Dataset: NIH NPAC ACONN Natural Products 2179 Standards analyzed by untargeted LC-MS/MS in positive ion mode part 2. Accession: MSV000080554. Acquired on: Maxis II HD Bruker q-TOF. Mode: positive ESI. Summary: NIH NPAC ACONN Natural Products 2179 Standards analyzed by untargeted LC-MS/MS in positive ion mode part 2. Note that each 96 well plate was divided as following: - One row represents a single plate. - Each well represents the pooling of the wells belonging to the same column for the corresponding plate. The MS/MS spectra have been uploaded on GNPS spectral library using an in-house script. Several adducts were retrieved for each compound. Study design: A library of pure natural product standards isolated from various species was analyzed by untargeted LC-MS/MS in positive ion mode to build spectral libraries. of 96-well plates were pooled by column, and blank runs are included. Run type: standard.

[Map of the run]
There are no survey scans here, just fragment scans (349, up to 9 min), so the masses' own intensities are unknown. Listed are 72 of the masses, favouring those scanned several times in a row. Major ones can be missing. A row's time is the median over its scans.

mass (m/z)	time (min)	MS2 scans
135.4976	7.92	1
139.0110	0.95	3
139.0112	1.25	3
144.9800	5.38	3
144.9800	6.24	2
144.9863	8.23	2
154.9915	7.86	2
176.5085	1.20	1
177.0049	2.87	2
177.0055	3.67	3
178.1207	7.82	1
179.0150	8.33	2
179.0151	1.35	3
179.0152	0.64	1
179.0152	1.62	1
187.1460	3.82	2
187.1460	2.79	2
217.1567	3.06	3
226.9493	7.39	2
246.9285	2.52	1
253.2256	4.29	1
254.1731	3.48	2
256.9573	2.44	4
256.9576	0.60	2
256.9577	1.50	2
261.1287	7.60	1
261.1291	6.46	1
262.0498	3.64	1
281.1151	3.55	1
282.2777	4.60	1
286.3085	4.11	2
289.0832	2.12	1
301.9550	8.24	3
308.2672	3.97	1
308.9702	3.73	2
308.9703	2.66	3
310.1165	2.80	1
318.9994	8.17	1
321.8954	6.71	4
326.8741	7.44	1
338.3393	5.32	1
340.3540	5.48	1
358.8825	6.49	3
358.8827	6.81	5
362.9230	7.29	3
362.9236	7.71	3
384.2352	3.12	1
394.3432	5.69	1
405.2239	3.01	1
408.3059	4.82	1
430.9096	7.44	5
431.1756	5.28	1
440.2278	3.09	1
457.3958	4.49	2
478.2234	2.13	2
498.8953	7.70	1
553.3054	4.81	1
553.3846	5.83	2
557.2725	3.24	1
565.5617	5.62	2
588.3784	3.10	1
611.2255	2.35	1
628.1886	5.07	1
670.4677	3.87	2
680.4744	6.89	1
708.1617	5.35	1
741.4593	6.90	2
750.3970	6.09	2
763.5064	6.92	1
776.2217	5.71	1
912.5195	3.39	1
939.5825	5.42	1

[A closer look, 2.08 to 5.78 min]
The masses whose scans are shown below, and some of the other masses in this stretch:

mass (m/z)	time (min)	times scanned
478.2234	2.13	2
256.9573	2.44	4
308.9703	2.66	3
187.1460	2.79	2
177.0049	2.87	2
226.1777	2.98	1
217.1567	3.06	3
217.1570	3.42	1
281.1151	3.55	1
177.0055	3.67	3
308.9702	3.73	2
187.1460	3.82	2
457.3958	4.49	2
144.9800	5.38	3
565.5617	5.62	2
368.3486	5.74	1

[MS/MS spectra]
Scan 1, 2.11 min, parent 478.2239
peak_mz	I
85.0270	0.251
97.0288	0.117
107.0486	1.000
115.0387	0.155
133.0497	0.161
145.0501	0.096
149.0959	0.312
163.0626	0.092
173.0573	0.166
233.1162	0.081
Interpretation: C21H36NO11+; most likely C21H32O11 as [M+NH4]+. No structure assigned. Class: Fatty Acyls.
Ranked candidates for C21H32O11 [M+NH4]+:
CC(CCc1ccc(O)cc1)OC1OC(COC2OC(CO)C(O)C2O)C(O)C(O)C1O: 20%
CC(CCc1ccc(O)cc1)OC1OC(COC2OCC(O)(CO)C2O)C(O)C(O)C1O: 8%
CC(CCc1ccc(O)cc1)OC1OC(COC2OCC(O)C(O)C2O)C(O)C(O)C1O: 7%
other: 65%

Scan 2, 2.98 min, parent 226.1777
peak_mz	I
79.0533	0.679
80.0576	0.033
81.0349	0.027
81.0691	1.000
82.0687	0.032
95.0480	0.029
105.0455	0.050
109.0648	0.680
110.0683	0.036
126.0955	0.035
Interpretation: Ion formula C13H24NO2+; adduct and structure open.

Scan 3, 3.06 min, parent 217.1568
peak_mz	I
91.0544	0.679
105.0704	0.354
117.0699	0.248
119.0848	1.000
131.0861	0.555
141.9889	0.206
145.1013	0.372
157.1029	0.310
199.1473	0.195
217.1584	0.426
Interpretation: Ion formula C15H21O+; adduct and structure open.

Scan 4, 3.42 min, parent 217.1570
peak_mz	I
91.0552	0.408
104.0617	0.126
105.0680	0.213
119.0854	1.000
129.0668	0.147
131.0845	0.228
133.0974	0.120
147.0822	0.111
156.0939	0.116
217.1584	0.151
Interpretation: Ion formula C15H21O+; adduct and structure open.
Ranked candidates:
alpha-hexylcinnamaldehyde, CCCCCCC(C=O)=Cc1ccccc1 as [M+H]+: 7%
Procurcumenol, CC1=CC(=O)C(=C(C)C)CC2C1CCC2(C)O as [M+H-H2O]+: 4%
other: 89%

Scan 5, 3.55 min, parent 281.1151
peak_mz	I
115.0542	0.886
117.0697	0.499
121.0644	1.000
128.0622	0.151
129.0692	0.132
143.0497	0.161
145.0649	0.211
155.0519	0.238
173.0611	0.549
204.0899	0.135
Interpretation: C18H17O3+; most likely C18H16O3 as [M+H]+. No structure assigned.
Ranked candidates for C18H16O3 [M+H]+:
COc1ccc(CC2=C(c3ccccc3)COC2=O)cc1 (in silico): 12%
other: 88%

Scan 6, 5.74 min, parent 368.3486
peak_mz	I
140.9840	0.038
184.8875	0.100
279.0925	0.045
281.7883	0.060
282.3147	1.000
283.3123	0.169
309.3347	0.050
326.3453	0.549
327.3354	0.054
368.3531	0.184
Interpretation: Ion formula C23H46NO2+; adduct and structure open.

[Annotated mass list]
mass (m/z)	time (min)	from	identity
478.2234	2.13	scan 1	probably C21H32O11 [M+NH4]+
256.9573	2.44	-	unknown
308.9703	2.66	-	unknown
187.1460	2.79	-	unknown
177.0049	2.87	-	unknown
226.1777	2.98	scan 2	C13H24NO2+
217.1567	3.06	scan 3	C15H21O+
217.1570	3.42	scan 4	C15H21O+
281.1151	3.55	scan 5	probably C18H16O3 [M+H]+
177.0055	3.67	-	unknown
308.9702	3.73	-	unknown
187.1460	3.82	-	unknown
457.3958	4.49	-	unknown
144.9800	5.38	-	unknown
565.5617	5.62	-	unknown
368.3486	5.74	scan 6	C23H46NO2+